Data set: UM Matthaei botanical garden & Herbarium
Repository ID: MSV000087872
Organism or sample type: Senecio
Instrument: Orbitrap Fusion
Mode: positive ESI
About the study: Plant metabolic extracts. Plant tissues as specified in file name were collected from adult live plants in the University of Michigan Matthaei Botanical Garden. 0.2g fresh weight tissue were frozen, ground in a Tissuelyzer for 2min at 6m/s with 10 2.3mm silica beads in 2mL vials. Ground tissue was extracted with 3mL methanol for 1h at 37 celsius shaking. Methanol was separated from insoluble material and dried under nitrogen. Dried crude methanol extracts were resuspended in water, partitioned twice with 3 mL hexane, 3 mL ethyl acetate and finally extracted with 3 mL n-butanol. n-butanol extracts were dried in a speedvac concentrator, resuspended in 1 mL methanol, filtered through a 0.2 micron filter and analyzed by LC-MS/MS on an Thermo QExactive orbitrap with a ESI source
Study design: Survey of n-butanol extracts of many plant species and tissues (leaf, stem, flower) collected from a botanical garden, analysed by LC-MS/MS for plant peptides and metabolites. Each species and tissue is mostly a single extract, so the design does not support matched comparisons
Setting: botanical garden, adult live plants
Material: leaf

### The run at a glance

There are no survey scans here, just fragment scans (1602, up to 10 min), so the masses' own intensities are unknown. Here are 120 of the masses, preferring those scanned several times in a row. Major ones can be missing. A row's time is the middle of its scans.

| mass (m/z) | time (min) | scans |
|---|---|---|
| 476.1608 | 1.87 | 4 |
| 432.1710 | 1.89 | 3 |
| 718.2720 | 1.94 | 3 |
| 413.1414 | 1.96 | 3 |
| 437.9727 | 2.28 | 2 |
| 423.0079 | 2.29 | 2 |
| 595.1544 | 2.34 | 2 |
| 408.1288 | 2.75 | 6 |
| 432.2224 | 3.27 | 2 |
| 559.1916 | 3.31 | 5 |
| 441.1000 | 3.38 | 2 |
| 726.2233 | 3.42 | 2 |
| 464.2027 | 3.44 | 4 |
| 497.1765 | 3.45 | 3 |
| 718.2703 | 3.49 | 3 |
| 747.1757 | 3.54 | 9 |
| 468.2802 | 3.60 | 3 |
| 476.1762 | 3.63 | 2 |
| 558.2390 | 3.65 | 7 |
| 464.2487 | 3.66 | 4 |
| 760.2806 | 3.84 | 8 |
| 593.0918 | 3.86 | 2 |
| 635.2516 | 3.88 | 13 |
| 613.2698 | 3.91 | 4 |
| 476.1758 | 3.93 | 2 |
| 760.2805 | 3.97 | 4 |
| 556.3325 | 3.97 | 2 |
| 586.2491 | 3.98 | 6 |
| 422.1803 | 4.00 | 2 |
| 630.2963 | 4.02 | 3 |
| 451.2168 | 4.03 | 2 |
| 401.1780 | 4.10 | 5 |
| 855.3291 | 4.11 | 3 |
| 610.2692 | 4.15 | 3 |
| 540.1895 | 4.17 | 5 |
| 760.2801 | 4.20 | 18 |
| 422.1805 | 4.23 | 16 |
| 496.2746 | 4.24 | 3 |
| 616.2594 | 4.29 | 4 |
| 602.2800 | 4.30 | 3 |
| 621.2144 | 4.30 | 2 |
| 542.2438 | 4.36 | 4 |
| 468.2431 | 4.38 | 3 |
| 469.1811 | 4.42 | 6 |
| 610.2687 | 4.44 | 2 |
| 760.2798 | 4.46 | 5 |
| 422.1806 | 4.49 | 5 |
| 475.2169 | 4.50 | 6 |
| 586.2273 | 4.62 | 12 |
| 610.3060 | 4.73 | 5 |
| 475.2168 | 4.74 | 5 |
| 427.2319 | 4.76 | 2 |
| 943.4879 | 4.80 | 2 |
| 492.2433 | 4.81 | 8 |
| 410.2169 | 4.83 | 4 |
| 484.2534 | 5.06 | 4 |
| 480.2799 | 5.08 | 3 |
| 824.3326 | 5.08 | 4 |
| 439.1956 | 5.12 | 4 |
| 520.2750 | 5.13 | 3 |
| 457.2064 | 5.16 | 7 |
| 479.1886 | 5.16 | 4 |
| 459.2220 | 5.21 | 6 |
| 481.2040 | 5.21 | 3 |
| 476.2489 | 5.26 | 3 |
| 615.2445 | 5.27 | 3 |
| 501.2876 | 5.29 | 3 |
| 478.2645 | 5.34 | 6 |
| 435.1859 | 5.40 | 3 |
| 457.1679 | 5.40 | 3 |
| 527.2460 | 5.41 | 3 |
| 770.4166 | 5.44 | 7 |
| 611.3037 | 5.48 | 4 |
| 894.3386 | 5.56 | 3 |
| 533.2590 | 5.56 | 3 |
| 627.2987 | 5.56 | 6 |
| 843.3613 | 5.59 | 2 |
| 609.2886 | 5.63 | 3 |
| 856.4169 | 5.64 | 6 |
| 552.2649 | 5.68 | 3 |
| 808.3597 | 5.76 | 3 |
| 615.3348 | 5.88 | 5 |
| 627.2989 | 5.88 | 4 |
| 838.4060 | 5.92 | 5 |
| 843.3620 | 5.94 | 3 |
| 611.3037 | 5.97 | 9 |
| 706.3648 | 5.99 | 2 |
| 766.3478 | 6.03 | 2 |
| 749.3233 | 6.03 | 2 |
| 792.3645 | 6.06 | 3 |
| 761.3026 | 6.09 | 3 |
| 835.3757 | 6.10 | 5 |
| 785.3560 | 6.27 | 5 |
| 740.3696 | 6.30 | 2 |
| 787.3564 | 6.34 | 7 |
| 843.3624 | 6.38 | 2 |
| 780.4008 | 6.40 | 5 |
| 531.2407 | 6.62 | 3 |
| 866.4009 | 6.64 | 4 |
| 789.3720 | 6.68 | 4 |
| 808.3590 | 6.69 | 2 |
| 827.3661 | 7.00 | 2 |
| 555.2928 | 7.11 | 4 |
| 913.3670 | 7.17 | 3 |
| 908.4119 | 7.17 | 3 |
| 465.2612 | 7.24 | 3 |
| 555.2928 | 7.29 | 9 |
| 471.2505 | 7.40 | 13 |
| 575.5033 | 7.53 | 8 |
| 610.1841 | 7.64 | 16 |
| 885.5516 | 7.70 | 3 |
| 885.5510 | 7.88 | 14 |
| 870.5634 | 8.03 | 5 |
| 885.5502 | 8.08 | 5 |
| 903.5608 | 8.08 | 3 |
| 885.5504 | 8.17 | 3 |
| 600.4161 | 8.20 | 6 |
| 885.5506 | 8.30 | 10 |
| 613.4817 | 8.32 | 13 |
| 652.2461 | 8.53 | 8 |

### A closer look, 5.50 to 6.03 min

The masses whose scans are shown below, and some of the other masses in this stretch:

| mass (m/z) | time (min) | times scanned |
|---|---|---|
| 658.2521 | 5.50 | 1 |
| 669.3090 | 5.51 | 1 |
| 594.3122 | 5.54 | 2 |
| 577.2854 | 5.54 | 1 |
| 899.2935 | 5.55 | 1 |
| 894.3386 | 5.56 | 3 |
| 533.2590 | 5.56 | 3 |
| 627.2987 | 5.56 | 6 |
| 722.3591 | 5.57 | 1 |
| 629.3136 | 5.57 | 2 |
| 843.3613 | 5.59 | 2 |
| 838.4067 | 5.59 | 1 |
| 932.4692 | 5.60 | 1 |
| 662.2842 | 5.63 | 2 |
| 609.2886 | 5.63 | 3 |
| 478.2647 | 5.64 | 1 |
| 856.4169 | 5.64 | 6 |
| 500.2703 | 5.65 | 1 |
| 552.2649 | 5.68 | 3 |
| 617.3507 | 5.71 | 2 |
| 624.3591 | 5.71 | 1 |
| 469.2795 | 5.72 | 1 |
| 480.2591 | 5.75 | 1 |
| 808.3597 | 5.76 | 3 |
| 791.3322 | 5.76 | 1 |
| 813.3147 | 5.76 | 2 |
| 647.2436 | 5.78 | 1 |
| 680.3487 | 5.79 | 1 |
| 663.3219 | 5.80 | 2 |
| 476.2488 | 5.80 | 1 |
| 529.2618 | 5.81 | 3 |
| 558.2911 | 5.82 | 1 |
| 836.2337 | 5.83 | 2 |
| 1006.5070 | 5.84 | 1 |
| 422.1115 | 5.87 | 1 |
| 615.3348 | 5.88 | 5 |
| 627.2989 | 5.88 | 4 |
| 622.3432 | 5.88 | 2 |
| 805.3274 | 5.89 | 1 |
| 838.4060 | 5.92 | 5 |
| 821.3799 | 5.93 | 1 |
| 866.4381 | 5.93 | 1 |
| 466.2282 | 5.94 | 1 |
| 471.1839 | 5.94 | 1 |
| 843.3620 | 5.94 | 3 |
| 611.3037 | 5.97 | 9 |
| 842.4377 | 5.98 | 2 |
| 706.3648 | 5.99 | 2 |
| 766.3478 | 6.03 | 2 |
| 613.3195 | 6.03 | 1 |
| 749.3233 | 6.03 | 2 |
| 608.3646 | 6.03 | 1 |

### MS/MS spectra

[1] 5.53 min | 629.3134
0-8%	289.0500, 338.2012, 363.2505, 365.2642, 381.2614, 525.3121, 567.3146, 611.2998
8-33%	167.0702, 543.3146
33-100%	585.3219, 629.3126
Tentative composition C29H50NaO13+. Another ion of the same compound would help confirm this.

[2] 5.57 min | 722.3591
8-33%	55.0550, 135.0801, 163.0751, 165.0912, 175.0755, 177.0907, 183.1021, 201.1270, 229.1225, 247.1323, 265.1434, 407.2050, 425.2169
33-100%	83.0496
Tentative composition C33H56NO16+.
Peaks:
55.0550 C4H7+
83.0496 C5H7O+
135.0801 C9H11O+
163.0751 C10H11O2+
165.0912 C10H13O2+
175.0755 C11H11O2+
177.0907 C11H13O2+
183.1021 C10H15O3+
201.1270 C14H17O+
229.1225 C15H17O2+
247.1323 C15H19O3+
265.1434 C15H21O4+
407.2050 C22H31O7+
425.2169 C22H33O8+

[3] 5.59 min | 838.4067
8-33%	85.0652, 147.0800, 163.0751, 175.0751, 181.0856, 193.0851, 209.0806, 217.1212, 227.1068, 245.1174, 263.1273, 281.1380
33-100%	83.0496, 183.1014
By mass alone: 85.0652 C5H9O+, 83.0496 C5H7O+.

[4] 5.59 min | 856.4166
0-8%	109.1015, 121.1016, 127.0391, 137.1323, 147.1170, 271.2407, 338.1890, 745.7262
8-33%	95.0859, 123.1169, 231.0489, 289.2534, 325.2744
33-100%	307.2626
By mass alone: 147.1170 C11H15+, 137.1323 C10H17+, 127.0391 C6H7O3+, 123.1169 C9H15+, 121.1016 C9H13+, 109.1015 C8H13+, 95.0859 C7H11+.

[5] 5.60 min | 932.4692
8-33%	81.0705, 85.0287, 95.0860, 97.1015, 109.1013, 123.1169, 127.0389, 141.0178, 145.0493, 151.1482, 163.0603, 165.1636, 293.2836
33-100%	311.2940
By mass alone: 165.1636 C12H21+, 151.1482 C11H19+, 123.1169 C9H15+, 109.1013 C8H13+, 97.1015 C7H13+, 95.0860 C7H11+, 85.0287 C4H5O2+, 81.0705 C6H9+.

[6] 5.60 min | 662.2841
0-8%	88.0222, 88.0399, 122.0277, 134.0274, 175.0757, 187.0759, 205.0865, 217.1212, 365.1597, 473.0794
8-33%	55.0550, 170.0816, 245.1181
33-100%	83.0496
By mass alone: 170.0816 C8H12NO3+, 88.0399 C3H6NO2+, 83.0496 C5H7O+, 55.0550 C4H7+.

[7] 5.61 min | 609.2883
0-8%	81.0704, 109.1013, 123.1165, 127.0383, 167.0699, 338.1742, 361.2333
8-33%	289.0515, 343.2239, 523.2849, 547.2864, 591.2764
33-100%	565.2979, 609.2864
Ion C29H46NaO12+, likely [M+Na]+ of C29H46O12; structure open.
Peaks:
81.0704 C6H9+
109.1013 C8H13+
123.1165 C9H15+
127.0383 C6H7O3+
167.0699 C9H11O3+
343.2239 C20H32NaO3+
547.2864 C28H44NaO9+ (CH2O3 lost)
565.2979 C28H46NaO10+ (CO2 lost)
591.2764 C29H44NaO11+ (H2O lost)
609.2864 C29H46NaO12+ (precursor)

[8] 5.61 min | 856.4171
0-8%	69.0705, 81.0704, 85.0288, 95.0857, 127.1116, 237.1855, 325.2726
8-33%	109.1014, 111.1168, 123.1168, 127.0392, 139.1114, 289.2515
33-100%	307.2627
By mass alone: 127.0392 C6H7O3+, 123.1168 C9H15+, 111.1168 C8H15+, 109.1014 C8H13+, 95.0857 C7H11+, 69.0705 C5H9+.

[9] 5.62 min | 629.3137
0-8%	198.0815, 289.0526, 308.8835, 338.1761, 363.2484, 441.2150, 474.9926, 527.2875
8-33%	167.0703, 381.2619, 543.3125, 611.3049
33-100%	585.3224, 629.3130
Precursor loses H2O to 611.3049, CO2 to 585.3224, C3H2O3 to 543.3125.

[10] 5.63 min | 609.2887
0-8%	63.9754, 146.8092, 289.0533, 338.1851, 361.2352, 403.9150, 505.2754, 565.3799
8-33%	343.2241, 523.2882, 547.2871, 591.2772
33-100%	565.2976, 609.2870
Ion C29H46NaO12+, likely [M+Na]+ of C29H46O12; structure open.
Peaks:
289.0533 C9H14NaO9+
343.2241 C20H32NaO3+
361.2352 C20H34NaO4+
505.2754 C26H42NaO8+ (C3H4O4 lost)
523.2882 C26H44NaO9+ (C3H2O3 lost)
547.2871 C28H44NaO9+ (CH2O3 lost)
565.2976 C28H46NaO10+ (CO2 lost)
591.2772 C29H44NaO11+ (H2O lost)
609.2870 C29H46NaO12+ (precursor)

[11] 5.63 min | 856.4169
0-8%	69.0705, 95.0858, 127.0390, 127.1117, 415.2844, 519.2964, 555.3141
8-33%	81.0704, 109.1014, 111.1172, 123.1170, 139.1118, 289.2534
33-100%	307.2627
By mass alone: 123.1170 C9H15+, 111.1172 C8H15+, 109.1014 C8H13+, 95.0858 C7H11+, 81.0704 C6H9+, 69.0705 C5H9+.

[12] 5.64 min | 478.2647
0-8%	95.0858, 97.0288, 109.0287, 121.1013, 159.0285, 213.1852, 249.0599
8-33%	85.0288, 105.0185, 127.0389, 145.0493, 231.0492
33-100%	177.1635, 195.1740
Ion C22H40NO10+, likely [M+NH4]+ of C22H36O10; structure open.
Peaks:
85.0288 C4H5O2+
105.0185 C3H5O4+
121.1013 C9H13+
127.0389 C6H7O3+
145.0493 C6H9O4+
177.1635 C13H21+
195.1740 C13H23O+
231.0492 C9H11O7+
249.0599 C9H13O8+

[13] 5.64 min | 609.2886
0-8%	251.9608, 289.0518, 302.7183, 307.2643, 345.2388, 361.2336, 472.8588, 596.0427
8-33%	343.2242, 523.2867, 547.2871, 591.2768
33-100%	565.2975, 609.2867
Ion C29H46NaO12+, likely [M+Na]+ of C29H46O12; structure open.
Peaks:
289.0518 C9H14NaO9+
307.2643 C20H35O2+
343.2242 C20H32NaO3+
345.2388 C20H34NaO3+
361.2336 C20H34NaO4+
523.2867 C26H44NaO9+ (C3H2O3 lost)
547.2871 C28H44NaO9+ (CH2O3 lost)
565.2975 C28H46NaO10+ (CO2 lost)
591.2768 C29H44NaO11+ (H2O lost)
609.2867 C29H46NaO12+ (precursor)

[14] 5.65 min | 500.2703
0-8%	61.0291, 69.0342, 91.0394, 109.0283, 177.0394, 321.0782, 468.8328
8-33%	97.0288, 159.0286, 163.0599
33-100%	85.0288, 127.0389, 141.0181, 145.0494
Ion C21H42NO12+, likely [M+NH4]+ of C21H38O12; structure open.
Peaks:
85.0288 C4H5O2+
91.0394 C3H7O3+
97.0288 C5H5O2+
127.0389 C6H7O3+
141.0181 C6H5O4+
145.0494 C6H9O4+
159.0286 C6H7O5+
163.0599 C6H11O5+
177.0394 C6H9O6+

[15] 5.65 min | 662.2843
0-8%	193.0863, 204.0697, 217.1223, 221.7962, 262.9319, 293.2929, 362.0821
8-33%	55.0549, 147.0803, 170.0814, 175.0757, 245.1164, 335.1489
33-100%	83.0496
By mass alone: 170.0814 C8H12NO3+, 83.0496 C5H7O+, 55.0549 C4H7+.

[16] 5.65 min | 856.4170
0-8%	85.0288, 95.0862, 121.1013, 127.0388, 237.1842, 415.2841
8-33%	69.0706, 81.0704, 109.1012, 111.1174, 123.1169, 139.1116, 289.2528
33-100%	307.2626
By mass alone: 123.1169 C9H15+, 121.1013 C9H13+, 111.1174 C8H15+, 109.1012 C8H13+, 95.0862 C7H11+, 85.0288 C4H5O2+, 81.0704 C6H9+, 69.0706 C5H9+.

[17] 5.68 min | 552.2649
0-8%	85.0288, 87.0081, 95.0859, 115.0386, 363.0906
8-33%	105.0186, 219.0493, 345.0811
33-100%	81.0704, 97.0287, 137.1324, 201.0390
Ion C24H42NO13+, likely [M+NH4]+ of C24H38O13; structure open. Likely class: Fatty Acyls.
Peaks:
81.0704 C6H9+
85.0288 C4H5O2+
95.0859 C7H11+
97.0287 C5H5O2+
105.0186 C3H5O4+
137.1324 C10H17+
201.0390 C8H9O6+
219.0493 C8H11O7+

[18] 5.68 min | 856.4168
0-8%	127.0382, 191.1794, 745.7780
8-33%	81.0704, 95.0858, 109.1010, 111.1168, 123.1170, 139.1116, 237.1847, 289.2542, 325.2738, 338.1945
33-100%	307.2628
By mass alone: 123.1170 C9H15+, 111.1168 C8H15+, 109.1010 C8H13+, 95.0858 C7H11+, 81.0704 C6H9+.

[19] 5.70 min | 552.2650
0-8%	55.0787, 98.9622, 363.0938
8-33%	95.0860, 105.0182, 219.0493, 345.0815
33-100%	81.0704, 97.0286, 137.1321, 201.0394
Ion C24H42NO13+, likely [M+NH4]+ of C24H38O13; structure open. Likely class: Fatty Acyls.
Peaks:
81.0704 C6H9+
95.0860 C7H11+
97.0286 C5H5O2+
105.0182 C3H5O4+
137.1321 C10H17+
201.0394 C8H9O6+
219.0493 C8H11O7+
363.0938 C14H19O11+ (C10H23NO2 lost)

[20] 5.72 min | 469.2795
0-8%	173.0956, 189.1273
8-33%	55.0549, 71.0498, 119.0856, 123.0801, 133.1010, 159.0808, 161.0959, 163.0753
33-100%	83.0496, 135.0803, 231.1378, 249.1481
Tentative composition C25H41O8+.
Peaks:
55.0549 C4H7+
71.0498 C4H7O+
83.0496 C5H7O+
119.0856 C9H11+
123.0801 C8H11O+
133.1010 C10H13+
135.0803 C9H11O+
159.0808 C11H11O+
161.0959 C11H13O+
163.0753 C10H11O2+
173.0956 C12H13O+
189.1273 C13H17O+
231.1378 C15H19O2+
249.1481 C15H21O3+

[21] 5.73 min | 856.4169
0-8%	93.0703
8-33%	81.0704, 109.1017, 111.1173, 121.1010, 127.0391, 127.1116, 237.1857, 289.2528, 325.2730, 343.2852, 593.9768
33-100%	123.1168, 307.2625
By mass alone: 127.0391 C6H7O3+, 123.1168 C9H15+, 121.1010 C9H13+, 111.1173 C8H15+, 109.1017 C8H13+, 93.0703 C7H9+, 81.0704 C6H9+.

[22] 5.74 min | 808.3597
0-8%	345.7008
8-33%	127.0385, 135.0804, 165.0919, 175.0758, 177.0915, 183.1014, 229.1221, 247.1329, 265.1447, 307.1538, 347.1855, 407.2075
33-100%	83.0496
Ion C36H58NO19+, likely [M+NH4]+ of C36H54O19; structure open.
Peaks:
83.0496 C5H7O+
127.0385 C6H7O3+
135.0804 C9H11O+
165.0919 C10H13O2+
175.0758 C11H11O2+
177.0915 C11H13O2+
183.1014 C10H15O3+
229.1221 C15H17O2+
247.1329 C15H19O3+
265.1447 C15H21O4+
307.1538 C17H23O5+
347.1855 C20H27O5+
407.2075 C22H31O7+

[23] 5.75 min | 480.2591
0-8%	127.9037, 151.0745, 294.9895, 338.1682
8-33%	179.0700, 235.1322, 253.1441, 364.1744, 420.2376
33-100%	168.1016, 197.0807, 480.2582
Tentative composition C25H38NO8+.
Peaks:
168.1016 C9H14NO2+
179.0700 C10H11O3+
197.0807 C10H13O4+
235.1322 C14H19O3+
253.1441 C14H21O4+
364.1744 C19H26NO6+ (C6H12O2 lost)
420.2376 C23H34NO6+ (C2H4O2 lost)
480.2582 C25H38NO8+ (precursor)

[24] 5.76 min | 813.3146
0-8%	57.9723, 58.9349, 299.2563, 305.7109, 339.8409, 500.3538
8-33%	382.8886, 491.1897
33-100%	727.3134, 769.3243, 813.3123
Appears at about the same time as scan 22, and together they fit one molecule, C36H54O19, as [M+NH4]+ there and [M+Na]+ here. That would make the ion C36H54NaO19+.
Peaks:
727.3134 C33H52NaO16+ (C3H2O3 lost)
769.3243 C35H54NaO17+ (CO2 lost)
813.3123 C36H54NaO19+ (precursor)

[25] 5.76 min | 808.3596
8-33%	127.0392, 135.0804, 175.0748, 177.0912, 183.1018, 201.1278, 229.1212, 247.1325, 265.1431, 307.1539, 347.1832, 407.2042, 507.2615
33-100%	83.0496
Ion C36H58NO19+, likely [M+NH4]+ of C36H54O19; structure open.
Peaks:
83.0496 C5H7O+
127.0392 C6H7O3+
135.0804 C9H11O+
175.0748 C11H11O2+
177.0912 C11H13O2+
183.1018 C10H15O3+
201.1278 C14H17O+
247.1325 C15H19O3+
265.1431 C15H21O4+
307.1539 C17H23O5+
507.2615 C27H39O9+

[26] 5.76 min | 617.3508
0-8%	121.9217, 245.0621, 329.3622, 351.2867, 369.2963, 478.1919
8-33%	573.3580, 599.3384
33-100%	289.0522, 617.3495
Ion C29H54NaO12+, likely [M+Na]+ of C29H54O12; structure open.
Peaks:
245.0621 C8H14NaO7+
289.0522 C9H14NaO9+
351.2867 C20H40NaO3+
369.2963 C20H42NaO4+
599.3384 C29H52NaO11+ (H2O lost)
617.3495 C29H54NaO12+ (precursor)

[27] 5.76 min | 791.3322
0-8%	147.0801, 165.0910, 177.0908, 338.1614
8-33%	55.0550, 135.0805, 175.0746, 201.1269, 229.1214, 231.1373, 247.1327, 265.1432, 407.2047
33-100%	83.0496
Comes out with scan 22, and the two masses fit one molecule, C36H54O19, as [M+NH4]+ there and [M+H]+ here. The ion is then C36H55O19+.
Peaks:
55.0550 C4H7+
83.0496 C5H7O+
135.0805 C9H11O+
147.0801 C10H11O+
165.0910 C10H13O2+
175.0746 C11H11O2+
177.0908 C11H13O2+
201.1269 C14H17O+
229.1214 C15H17O2+
231.1373 C15H19O2+
247.1327 C15H19O3+
265.1432 C15H21O4+
407.2047 C22H31O7+

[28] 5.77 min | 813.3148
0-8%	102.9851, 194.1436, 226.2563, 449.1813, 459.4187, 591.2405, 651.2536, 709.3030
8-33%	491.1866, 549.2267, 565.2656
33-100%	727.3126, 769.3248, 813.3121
Comes out with scan 22, and together they fit one molecule, C36H54O19, as [M+NH4]+ there and [M+Na]+ here. So this ion is probably C36H54NaO19+.
Peaks:
449.1813 C23H29O9+
565.2656 C29H41O11+
591.2405 C28H40NaO12+
709.3030 C33H50NaO15+ (C3H4O4 lost)
727.3126 C33H52NaO16+ (C3H2O3 lost)
769.3248 C35H54NaO17+ (CO2 lost)
813.3121 C36H54NaO19+ (precursor)

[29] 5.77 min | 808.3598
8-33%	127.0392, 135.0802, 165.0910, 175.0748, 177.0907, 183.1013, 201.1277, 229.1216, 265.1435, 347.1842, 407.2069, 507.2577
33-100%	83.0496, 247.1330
Ion C36H58NO19+, likely [M+NH4]+ of C36H54O19; structure open.
Peaks:
83.0496 C5H7O+
127.0392 C6H7O3+
135.0802 C9H11O+
165.0910 C10H13O2+
175.0748 C11H11O2+
177.0907 C11H13O2+
183.1013 C10H15O3+
201.1277 C14H17O+
229.1216 C15H17O2+
247.1330 C15H19O3+
265.1435 C15H21O4+
347.1842 C20H27O5+
407.2069 C22H31O7+
507.2577 C27H39O9+

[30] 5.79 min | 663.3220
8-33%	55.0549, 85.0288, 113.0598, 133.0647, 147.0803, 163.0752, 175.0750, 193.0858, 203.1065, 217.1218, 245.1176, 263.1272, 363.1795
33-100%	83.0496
Ion C31H51O15+, likely [M+H]+ of C31H50O15; structure open.
Peaks:
55.0549 C4H7+
83.0496 C5H7O+
85.0288 C4H5O2+
113.0598 C6H9O2+
133.0647 C9H9O+
147.0803 C10H11O+
163.0752 C10H11O2+
175.0750 C11H11O2+
193.0858 C11H13O3+
203.1065 C13H15O2+
217.1218 C14H17O2+
245.1176 C15H17O3+
263.1272 C15H19O4+
363.1795 C20H27O6+

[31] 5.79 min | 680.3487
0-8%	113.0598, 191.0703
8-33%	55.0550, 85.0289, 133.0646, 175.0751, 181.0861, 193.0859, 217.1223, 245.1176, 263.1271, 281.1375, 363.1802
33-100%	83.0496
Comes out with scan 30, and the two masses fit one molecule, C31H50O15, as [M+H]+ there and [M+NH4]+ here. The ion is then C31H54NO15+.
Peaks:
55.0550 C4H7+
83.0496 C5H7O+
85.0289 C4H5O2+
113.0598 C6H9O2+
133.0646 C9H9O+
175.0751 C11H11O2+
181.0861 C10H13O3+
191.0703 C11H11O3+
193.0859 C11H13O3+
217.1223 C14H17O2+
245.1176 C15H17O3+
263.1271 C15H19O4+
281.1375 C15H21O5+
363.1802 C20H27O6+

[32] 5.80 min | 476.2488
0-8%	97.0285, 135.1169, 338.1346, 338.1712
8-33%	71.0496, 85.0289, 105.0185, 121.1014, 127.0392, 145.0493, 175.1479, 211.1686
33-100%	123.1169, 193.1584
Ion C22H38NO10+, likely [M+NH4]+ of C22H34O10; structure open.
Possible structures for C22H34O10 [M+NH4]+ (probability):
CC1=CC(=O)CC(C)(C)C1CCC(C)OC1OC(COC(=O)CC(=O)O)C(O)C(O)C1O 0.30
something else 0.70
Peaks:
71.0496 C4H7O+
85.0289 C4H5O2+
97.0285 C5H5O2+
105.0185 C3H5O4+
121.1014 C9H13+
123.1169 C9H15+
127.0392 C6H7O3+
135.1169 C10H15+
145.0493 C6H9O4+
175.1479 C13H19+
193.1584 C13H21O+
211.1686 C13H23O2+

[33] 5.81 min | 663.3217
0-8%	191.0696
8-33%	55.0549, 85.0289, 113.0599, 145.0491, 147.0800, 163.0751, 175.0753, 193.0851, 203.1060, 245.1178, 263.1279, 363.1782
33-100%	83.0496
Ion C31H51O15+, likely [M+H]+ of C31H50O15; structure open.
Peaks:
55.0549 C4H7+
83.0496 C5H7O+
85.0289 C4H5O2+
113.0599 C6H9O2+
145.0491 C6H9O4+
147.0800 C10H11O+
163.0751 C10H11O2+
175.0753 C11H11O2+
191.0696 C11H11O3+
193.0851 C11H13O3+
203.1060 C13H15O2+
245.1178 C15H17O3+
263.1279 C15H19O4+

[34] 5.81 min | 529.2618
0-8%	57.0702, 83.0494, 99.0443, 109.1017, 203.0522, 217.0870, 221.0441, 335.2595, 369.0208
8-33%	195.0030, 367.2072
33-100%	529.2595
Ion C24H42NaO11+, likely [M+Na]+ of C24H42O11; structure open. A better scan would help confirm this.
Peaks:
57.0702 C4H9+
83.0494 C5H7O+
99.0443 C5H7O2+
109.1017 C8H13+
203.0522 C6H12NaO6+
217.0870 C13H13O3+
221.0441 C11H9O5+
335.2595 C21H35O3+ (C3H7NaO8 lost)
529.2595 C24H42NaO11+ (precursor)

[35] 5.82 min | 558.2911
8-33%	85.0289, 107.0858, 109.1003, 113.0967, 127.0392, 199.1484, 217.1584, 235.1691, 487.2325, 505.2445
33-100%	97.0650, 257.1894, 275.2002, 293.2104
Tentative formulas, best first: C27H44NO11+, score 0.71. If right, neutral C27H40O11, [M+NH4]+. Assuming C27H44NO11+: assigned ions: 505.2445 C27H37O9+, 487.2325 C27H35O8+, 293.2104 C18H29O3+, 275.2002 C18H27O2+, 257.1894 C18H25O+, 235.1691 C15H23O2+, 217.1584 C15H21O+, 199.1484 C15H19+, 127.0392 C6H7O3+, 113.0967 C7H13O+, 109.1003 C8H13+, 107.0858 C8H11+, 97.0650 C6H9O+, 85.0289 C4H5O2+.

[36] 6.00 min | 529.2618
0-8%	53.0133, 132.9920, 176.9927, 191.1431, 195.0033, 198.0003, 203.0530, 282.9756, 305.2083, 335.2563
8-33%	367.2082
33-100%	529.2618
Ion C24H42NaO11+, likely [M+Na]+ of C24H42O11; structure open.
Peaks:
191.1431 C13H19O+
203.0530 C6H12NaO6+
305.2083 C17H30NaO3+
335.2563 C19H36NaO3+ (C5H6O8 lost)
367.2082 C18H32NaO6+ (C6H10O5 lost)
529.2618 C24H42NaO11+ (precursor)

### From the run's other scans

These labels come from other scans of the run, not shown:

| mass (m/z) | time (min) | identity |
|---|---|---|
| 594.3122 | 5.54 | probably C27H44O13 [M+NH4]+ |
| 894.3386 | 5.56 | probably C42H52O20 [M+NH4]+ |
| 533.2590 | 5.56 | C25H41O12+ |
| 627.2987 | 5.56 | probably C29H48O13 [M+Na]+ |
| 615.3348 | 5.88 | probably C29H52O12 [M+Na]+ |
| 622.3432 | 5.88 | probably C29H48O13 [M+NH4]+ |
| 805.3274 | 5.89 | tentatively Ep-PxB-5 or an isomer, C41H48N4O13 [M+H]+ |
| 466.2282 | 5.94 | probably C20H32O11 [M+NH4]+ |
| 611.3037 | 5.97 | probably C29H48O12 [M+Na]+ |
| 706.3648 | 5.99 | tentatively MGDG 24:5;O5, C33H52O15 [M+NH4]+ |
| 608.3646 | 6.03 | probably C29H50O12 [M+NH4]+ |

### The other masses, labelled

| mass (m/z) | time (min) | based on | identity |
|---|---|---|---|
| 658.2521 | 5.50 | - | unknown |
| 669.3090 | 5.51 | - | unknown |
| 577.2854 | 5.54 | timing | probably [M+H]+ of the molecule that gives 594.3122 (C27H44O13) |
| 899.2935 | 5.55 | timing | probably [M+Na]+ of the molecule that gives 894.3386 (C42H52O20) |
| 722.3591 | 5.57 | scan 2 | tentatively C33H56NO16+ |
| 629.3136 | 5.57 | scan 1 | tentatively C29H50NaO13+ |
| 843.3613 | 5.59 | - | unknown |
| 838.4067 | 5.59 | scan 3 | unknown |
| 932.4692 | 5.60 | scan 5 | unknown |
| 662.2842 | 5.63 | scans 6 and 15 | unknown |
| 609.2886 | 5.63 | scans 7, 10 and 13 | probably C29H46O12 [M+Na]+ |
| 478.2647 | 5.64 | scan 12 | probably C22H36O10 [M+NH4]+ |
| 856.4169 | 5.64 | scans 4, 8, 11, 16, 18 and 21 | unknown |
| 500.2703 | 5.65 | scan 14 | probably C21H38O12 [M+NH4]+ |
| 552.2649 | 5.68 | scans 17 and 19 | probably C24H38O13 [M+NH4]+ |
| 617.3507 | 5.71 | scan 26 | probably C29H54O12 [M+Na]+ |
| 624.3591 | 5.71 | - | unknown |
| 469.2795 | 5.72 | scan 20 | tentatively C25H41O8+ |
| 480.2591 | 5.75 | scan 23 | tentatively C25H38NO8+ |
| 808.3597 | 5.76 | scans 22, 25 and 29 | probably C36H54O19 [M+NH4]+ |
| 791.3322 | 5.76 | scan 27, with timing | probably [M+H]+ of the molecule that gives 808.3597 (C36H54O19) |
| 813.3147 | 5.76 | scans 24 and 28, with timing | probably [M+Na]+ of the molecule that gives 808.3597 (C36H54O19) |
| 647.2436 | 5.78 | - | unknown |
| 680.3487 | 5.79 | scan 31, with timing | probably [M+NH4]+ of the molecule that gives 663.3219 (C31H50O15) |
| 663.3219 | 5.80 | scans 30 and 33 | probably C31H50O15 [M+H]+ |
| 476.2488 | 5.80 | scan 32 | probably C22H34O10 [M+NH4]+ |
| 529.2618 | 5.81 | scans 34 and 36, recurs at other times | probably C24H42O11 [M+Na]+ (perhaps background, or a peak's tail) |
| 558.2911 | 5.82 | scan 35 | unknown |
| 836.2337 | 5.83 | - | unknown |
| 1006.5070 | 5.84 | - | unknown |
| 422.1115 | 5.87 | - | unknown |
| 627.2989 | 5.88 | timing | probably [M+Na]+ of the molecule that gives 622.3432 (C29H48O13) |
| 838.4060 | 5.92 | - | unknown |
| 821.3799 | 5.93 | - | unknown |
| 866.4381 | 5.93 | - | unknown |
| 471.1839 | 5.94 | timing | probably [M+Na]+ of the molecule that gives 466.2282 (C20H32O11) |
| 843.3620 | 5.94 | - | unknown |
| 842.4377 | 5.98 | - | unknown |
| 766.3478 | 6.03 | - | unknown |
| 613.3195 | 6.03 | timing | probably [M+Na]+ of the molecule that gives 608.3646 (C29H50O12) |
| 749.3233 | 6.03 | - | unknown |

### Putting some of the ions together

- At 5.54 min, 2 masses probably come from one molecule, C27H44O13: 594.3122 [M+NH4]+ and 577.2854 [M+H]+.
- At 5.56 min, 2 masses probably come from one molecule, C42H52O20: 894.3386 [M+NH4]+ and 899.2935 [M+Na]+.
- At 5.76 min, 3 masses probably come from one molecule, C36H54O19: 808.3597 [M+NH4]+, 791.3322 [M+H]+ and 813.3147 [M+Na]+.
- At 5.80 min, 2 masses probably come from one molecule, C31H50O15: 663.3219 [M+H]+ and 680.3487 [M+NH4]+.
- At 5.88 min, 2 masses probably come from one molecule, C29H48O13: 622.3432 [M+NH4]+ and 627.2989 [M+Na]+.
- At 5.94 min, 2 masses probably come from one molecule, C20H32O11: 466.2282 [M+NH4]+ and 471.1839 [M+Na]+.
- At 6.03 min, 2 masses probably come from one molecule, C29H50O12: 608.3646 [M+NH4]+ and 613.3195 [M+Na]+.